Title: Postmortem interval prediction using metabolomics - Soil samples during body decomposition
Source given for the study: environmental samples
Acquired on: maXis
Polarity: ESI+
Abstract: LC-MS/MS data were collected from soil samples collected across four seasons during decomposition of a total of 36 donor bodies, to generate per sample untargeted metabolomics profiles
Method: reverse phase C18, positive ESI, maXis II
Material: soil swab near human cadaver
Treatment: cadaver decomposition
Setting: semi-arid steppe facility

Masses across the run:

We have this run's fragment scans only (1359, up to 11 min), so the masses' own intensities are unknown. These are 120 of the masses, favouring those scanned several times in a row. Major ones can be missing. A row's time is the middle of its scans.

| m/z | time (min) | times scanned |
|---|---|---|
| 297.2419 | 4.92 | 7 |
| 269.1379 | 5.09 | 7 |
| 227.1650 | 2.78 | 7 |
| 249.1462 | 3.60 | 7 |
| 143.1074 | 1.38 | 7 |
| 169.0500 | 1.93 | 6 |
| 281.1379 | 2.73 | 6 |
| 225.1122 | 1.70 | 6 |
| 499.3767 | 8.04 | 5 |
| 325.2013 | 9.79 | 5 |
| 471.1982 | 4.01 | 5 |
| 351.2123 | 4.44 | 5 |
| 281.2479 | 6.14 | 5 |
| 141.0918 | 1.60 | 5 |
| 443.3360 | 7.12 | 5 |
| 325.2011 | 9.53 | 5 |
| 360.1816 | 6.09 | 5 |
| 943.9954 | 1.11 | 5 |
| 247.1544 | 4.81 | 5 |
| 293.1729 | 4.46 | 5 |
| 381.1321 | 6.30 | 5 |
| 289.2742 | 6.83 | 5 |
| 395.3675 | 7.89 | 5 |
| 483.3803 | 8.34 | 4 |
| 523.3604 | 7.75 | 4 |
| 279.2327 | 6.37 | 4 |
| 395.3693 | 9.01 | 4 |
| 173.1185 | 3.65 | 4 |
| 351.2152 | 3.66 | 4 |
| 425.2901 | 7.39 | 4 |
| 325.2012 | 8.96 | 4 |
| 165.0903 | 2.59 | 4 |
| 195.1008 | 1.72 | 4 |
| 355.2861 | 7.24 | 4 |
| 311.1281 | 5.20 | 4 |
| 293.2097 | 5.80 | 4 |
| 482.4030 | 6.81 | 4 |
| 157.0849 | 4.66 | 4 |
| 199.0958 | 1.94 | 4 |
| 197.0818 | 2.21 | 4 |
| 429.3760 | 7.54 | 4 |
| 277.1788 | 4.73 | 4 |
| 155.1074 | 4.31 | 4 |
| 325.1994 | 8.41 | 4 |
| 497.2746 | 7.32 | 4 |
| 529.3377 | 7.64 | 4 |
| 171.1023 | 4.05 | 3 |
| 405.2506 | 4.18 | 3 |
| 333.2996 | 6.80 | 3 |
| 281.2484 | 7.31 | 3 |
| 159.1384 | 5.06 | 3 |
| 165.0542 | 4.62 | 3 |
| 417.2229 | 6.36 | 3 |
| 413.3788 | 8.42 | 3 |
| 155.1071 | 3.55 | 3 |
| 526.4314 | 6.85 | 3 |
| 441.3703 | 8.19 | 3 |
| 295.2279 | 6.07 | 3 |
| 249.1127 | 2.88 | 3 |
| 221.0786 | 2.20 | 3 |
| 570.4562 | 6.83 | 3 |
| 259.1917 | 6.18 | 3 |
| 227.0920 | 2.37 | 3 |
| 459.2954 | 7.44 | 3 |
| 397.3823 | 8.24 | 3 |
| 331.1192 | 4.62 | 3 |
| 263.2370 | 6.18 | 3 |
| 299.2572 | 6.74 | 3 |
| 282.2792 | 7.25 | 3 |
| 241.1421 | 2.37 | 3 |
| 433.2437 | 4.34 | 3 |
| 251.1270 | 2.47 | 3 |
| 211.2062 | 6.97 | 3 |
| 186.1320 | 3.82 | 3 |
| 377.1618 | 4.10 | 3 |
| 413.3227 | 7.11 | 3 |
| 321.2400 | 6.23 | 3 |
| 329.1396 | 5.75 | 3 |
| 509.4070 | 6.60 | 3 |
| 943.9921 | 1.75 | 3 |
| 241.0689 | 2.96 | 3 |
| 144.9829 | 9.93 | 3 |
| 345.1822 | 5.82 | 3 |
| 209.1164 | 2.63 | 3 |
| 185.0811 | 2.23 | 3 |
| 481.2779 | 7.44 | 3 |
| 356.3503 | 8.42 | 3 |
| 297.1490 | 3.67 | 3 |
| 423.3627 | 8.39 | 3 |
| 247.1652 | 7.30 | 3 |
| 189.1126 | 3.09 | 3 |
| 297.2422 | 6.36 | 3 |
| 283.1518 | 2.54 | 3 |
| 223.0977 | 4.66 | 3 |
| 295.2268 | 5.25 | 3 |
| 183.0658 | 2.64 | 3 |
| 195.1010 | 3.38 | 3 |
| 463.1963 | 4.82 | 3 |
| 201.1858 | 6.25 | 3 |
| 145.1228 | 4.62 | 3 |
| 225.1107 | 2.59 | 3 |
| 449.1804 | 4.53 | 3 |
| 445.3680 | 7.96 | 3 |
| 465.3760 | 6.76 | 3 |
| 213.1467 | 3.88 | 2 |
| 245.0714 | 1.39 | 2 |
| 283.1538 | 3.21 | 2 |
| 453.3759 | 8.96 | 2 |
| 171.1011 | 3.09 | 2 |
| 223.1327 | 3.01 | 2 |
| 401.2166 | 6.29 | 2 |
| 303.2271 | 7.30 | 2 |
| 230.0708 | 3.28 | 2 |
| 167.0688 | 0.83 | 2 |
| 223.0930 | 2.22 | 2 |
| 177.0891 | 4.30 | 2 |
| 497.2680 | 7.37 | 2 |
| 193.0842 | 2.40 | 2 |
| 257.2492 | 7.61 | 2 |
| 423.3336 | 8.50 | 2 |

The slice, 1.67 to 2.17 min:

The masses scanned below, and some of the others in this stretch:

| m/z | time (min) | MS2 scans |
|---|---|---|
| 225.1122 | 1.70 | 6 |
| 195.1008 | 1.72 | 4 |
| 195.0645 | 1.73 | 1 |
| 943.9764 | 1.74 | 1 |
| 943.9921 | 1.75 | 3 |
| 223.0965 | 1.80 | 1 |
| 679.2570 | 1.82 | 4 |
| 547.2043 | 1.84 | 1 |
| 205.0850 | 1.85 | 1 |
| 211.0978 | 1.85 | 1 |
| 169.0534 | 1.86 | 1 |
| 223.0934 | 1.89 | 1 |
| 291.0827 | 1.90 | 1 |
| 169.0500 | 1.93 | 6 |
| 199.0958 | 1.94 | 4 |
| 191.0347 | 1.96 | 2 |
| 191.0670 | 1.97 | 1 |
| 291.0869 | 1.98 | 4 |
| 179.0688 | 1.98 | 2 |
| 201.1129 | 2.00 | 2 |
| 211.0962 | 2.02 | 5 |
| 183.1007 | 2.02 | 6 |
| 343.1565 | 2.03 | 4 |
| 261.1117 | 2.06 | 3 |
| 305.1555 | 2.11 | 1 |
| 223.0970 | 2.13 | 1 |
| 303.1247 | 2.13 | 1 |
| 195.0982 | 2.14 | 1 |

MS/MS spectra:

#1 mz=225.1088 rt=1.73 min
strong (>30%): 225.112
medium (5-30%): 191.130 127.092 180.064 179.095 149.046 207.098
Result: Tentative composition C10H18NaO4+. This scan alone may not settle the call.

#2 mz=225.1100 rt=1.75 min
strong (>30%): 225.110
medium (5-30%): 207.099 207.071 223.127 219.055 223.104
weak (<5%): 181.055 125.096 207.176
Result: Tentative composition C10H18NaO4+. This scan alone may not settle the call.

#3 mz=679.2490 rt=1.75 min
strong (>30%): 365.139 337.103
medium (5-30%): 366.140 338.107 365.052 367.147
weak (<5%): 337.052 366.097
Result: Ranked ion formulas (unconfirmed): C40H39O10+, score 0.25.

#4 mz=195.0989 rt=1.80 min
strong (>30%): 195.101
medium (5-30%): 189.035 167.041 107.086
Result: Tentative composition C9H16NaO3+. This scan alone may not settle the call.

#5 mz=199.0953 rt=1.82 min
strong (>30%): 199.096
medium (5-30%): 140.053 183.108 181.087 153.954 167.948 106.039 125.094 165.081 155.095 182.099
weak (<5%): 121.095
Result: Tentative composition C10H15O4+. This scan alone may not settle the call.

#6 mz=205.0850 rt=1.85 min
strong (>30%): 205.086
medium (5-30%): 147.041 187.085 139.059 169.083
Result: Tentative composition C10H14NaO3+. This ion alone may not settle the call.

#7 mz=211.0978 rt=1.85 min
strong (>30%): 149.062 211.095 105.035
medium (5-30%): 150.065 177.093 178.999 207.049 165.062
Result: The ion is C11H15O4+. This scan alone may not settle the call.

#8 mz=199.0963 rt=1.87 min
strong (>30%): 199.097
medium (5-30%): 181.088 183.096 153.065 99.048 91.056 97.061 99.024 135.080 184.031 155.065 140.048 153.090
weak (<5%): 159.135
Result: Tentative composition C10H15O4+.

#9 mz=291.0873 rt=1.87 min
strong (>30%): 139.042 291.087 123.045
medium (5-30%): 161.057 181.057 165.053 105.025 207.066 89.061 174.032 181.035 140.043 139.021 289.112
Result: C15H15O6+; most likely C15H14O6 as [M+H]+. No structure assigned. Much of the strong signal is not assigned to this ion.

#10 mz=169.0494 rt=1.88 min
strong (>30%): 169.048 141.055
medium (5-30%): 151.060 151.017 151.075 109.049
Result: Tentative composition C8H9O4+.

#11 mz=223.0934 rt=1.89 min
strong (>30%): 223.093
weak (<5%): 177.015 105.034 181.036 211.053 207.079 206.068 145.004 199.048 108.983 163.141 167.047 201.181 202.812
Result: Tentative composition C10H16NaO4+. This scan alone may not settle the call.

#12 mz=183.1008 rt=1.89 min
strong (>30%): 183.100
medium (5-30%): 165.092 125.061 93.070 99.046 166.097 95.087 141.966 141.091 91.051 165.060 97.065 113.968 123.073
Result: C10H15O3+; most likely C10H14O3 as [M+H]+. No structure assigned.

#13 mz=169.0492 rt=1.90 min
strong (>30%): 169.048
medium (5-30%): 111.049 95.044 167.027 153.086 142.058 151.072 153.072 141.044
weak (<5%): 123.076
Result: The ion is C8H9O4+. This scan alone may not settle the call.

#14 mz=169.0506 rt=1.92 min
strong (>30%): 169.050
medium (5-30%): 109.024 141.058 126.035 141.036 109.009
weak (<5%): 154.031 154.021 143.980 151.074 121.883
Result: Tentative composition C8H9O4+.

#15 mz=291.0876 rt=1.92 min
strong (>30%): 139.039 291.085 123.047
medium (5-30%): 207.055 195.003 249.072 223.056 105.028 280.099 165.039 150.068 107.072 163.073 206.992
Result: C15H15O6+; most likely C15H14O6 as [M+H]+. No structure assigned.

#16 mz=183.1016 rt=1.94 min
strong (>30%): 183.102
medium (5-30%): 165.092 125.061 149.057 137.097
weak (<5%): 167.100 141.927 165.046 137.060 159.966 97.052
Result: C10H15O3+; most likely C10H14O3 as [M+H]+. No structure assigned.
Candidates for C10H14O3 [M+H]+, with the chance of each: 2,2,3a-trimethyl-4,7a-dihydro-1,3-benzodioxol-5-one, CC1(C)OC2C=CC(=O)CC2(C)O1 (0.20); 3-(4-methoxyphenoxy)propan-1-ol, COc1ccc(OCCCO)cc1 (0.05); UNII-14V1A0283O, CC(=O)CCC1=CC(=O)OC1(C)C (0.04); other (0.71)
Assigned peaks: 125.061 = C7H9O2+; 137.060 = C8H9O2+; 137.097 = C9H13O+; 165.092 = C10H13O2+; 183.102 = C10H15O3+ (precursor)

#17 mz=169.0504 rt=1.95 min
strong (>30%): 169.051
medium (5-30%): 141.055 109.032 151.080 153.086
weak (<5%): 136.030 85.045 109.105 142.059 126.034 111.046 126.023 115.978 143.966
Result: Tentative composition C8H9O4+.

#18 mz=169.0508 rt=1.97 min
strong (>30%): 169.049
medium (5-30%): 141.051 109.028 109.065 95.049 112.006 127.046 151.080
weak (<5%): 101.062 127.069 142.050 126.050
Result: The ion is C8H9O4+. This scan alone may not settle the call.

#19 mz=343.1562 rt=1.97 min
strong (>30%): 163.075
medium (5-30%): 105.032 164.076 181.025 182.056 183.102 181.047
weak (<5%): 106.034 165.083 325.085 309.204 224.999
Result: [M+H]+ of C20H22O5; probably Di(propylene glycol) dibenzoate, CC(COCC(C)OC(=O)c1ccccc1)OC(=O)c1ccccc1 or a near isomer. Class: Benzene and substituted derivatives. This scan alone may not settle the call.
Candidates for C20H22O5 [M+H]+, with the chance of each: Di(propylene glycol) dibenzoate, CC(COCC(C)OC(=O)c1ccccc1)OC(=O)c1ccccc1 (0.39); 2-(2-benzoyloxypropoxy)propyl benzoate, CC(COC(=O)c1ccccc1)OCC(C)OC(=O)c1ccccc1 (0.09); 3-(3-benzoyloxypropoxy)propyl benzoate, O=C(OCCCOCCCOC(=O)c1ccccc1)c1ccccc1 (0.08); 2-(1-benzoyloxypropan-2-yloxy)propyl benzoate, CC(COC(=O)c1ccccc1)OC(C)COC(=O)c1ccccc1 (0.07); other (0.37)
Assigned peaks: 105.032 = C7H5O+; 163.075 = C10H11O2+; 183.102 = C10H15O3+

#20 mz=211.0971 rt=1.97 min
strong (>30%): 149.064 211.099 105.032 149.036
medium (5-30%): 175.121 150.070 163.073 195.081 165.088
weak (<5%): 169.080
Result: The ion is C11H15O4+. This scan alone may not settle the call. Much of the strong signal is not assigned to this ion.

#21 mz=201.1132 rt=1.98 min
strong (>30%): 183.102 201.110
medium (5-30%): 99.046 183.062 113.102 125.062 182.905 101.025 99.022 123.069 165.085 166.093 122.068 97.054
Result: Tentative composition C10H17O4+. This scan alone may not settle the call.

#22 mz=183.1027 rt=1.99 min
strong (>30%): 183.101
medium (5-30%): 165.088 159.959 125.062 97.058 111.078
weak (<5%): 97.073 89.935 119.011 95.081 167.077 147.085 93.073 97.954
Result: Tentative composition C10H15O3+. This scan alone may not settle the call.

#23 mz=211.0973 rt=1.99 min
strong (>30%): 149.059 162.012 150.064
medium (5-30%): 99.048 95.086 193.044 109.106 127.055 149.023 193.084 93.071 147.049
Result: C11H15O4+; most likely C11H14O4 as [M+H]+. No structure assigned. This scan alone may not settle the call.
Candidates for C11H14O4 [M+H]+, with the chance of each: 2-(2-Hydroxyethoxy)ethyl benzoate, O=C(OCCOCCO)c1ccccc1 (0.22); 2-(methoxymethoxy)ethyl benzoate, COCOCCOC(=O)c1ccccc1 (0.04); other (0.74)
Assigned peaks: 93.071 = C7H9+; 95.086 = C7H11+; 127.055 = C10H7+; 149.023 = C8H5O3+; 149.059 = C9H9O2+; 193.084 = C11H13O3+

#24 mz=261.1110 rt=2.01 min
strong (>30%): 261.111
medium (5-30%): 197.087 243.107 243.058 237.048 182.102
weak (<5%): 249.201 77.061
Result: The ion is C13H18NaO4+. This ion alone may not settle the call.

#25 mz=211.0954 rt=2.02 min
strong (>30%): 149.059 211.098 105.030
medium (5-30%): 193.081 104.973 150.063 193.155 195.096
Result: [M+H]+ of C11H14O4, probably 2-(2-Hydroxyethoxy)ethyl benzoate, O=C(OCCOCCO)c1ccccc1. Class: Benzene and substituted derivatives. This scan alone may not settle the call.
Candidates for C11H14O4 [M+H]+, with the chance of each: 2-(2-Hydroxyethoxy)ethyl benzoate, O=C(OCCOCCO)c1ccccc1 (0.76); other (0.24)
Assigned peaks: 149.059 = C9H9O2+ (*CCOC(=O)c1ccccc1); 211.098 = C11H15O4+ (precursor)

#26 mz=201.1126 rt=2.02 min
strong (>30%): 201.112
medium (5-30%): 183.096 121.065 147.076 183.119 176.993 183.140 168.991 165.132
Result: Tentative composition C10H17O4+. This scan alone may not settle the call.

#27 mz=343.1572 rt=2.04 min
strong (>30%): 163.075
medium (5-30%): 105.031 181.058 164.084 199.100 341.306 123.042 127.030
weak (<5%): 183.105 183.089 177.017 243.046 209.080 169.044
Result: Tentatively Di(propylene glycol) dibenzoate, CC(COCC(C)OC(=O)c1ccccc1)OC(=O)c1ccccc1 (C20H22O5, [M+H]+). This scan alone may not settle the call.
Candidates for C20H22O5 [M+H]+, with the chance of each: Di(propylene glycol) dibenzoate, CC(COCC(C)OC(=O)c1ccccc1)OC(=O)c1ccccc1 (0.56); 2-(2-benzoyloxypropoxy)propyl benzoate, CC(COC(=O)c1ccccc1)OCC(C)OC(=O)c1ccccc1 (0.06); 3-(3-benzoyloxypropoxy)propyl benzoate, O=C(OCCCOCCCOC(=O)c1ccccc1)c1ccccc1 (0.05); other (0.33)
Assigned peaks: 163.075 = C10H11O2+; 177.017 = C9H5O4+; 209.080 = C11H13O4+

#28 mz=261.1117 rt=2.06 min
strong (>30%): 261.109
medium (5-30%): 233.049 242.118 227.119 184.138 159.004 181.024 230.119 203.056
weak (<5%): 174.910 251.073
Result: Tentative composition C13H18NaO4+. This ion alone may not settle the call.

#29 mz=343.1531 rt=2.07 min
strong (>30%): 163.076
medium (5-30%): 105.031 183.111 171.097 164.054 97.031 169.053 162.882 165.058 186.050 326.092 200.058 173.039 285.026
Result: Tentatively Di(propylene glycol) dibenzoate, CC(COCC(C)OC(=O)c1ccccc1)OC(=O)c1ccccc1 (C20H22O5, [M+H]+).
Candidates for C20H22O5 [M+H]+, with the chance of each: Di(propylene glycol) dibenzoate, CC(COCC(C)OC(=O)c1ccccc1)OC(=O)c1ccccc1 (0.60); 2-(2-benzoyloxypropoxy)propyl benzoate, CC(COC(=O)c1ccccc1)OCC(C)OC(=O)c1ccccc1 (0.08); 3-(3-benzoyloxypropoxy)propyl benzoate, O=C(OCCCOCCCOC(=O)c1ccccc1)c1ccccc1 (0.06); other (0.26)
Assigned peaks: 163.076 = C10H11O2+

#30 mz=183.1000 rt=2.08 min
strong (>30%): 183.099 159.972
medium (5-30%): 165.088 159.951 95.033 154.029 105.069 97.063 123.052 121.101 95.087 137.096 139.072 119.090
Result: Tentative composition C10H15O3+. This scan alone may not settle the call.

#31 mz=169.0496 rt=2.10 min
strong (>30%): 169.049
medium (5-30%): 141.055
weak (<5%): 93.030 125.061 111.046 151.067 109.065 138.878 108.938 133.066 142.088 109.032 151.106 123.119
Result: C8H9O4+; most likely C8H8O4 as [M+H]+. No structure assigned.

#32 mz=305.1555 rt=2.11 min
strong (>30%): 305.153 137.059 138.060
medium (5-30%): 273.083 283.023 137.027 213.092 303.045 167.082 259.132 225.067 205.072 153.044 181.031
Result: Tentative composition C12H26NaO7+. This ion alone may not settle the call.

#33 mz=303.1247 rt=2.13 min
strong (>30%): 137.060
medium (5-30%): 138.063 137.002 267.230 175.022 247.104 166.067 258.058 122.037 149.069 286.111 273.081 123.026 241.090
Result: Tentative composition C17H19O5+. This scan alone may not settle the call.
Assigned peaks: 137.060 = C8H9O2+

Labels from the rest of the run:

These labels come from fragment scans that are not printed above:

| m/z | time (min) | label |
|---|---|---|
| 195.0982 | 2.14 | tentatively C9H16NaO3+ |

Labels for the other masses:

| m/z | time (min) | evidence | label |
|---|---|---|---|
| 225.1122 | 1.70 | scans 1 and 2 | tentatively C10H18NaO4+ |
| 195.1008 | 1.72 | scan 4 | tentatively C9H16NaO3+ |
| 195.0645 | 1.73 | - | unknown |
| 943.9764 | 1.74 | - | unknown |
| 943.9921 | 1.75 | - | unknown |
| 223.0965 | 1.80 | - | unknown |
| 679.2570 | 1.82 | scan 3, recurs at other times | unknown (perhaps background, or a peak's tail) |
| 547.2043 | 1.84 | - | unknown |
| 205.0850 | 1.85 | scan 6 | tentatively C10H14NaO3+ |
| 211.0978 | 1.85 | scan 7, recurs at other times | probably C11H15O4+ (perhaps background, or a peak's tail) |
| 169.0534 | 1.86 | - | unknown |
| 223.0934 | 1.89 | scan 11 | tentatively C10H16NaO4+ |
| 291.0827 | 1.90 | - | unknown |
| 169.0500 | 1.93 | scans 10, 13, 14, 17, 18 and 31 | probably C8H8O4 [M+H]+ |
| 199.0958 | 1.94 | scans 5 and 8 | tentatively C10H15O4+ |
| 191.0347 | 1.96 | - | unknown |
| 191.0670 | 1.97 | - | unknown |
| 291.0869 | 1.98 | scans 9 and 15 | probably C15H14O6 [M+H]+ (the spectrum may be mixed) |
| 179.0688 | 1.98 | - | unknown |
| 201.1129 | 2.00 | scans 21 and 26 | tentatively C10H17O4+ |
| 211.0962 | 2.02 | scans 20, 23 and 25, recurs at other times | likely 2-(2-Hydroxyethoxy)ethyl benzoate, C11H14O4 [M+H]+, usually a lab contaminant (perhaps background, or a peak's tail) |
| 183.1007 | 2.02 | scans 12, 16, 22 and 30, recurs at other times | probably C10H14O3 [M+H]+ (perhaps background, or a peak's tail) |
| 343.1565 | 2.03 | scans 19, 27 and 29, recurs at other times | likely Di(propylene glycol) dibenzoate or an isomer, C20H22O5 [M+H]+, usually a lab contaminant (perhaps background, or a peak's tail) |
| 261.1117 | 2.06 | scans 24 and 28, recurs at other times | probably C13H18NaO4+ (perhaps background, or a peak's tail) |
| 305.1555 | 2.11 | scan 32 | tentatively C12H26NaO7+ |
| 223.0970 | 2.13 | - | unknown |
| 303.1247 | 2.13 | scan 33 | tentatively C17H19O5+ |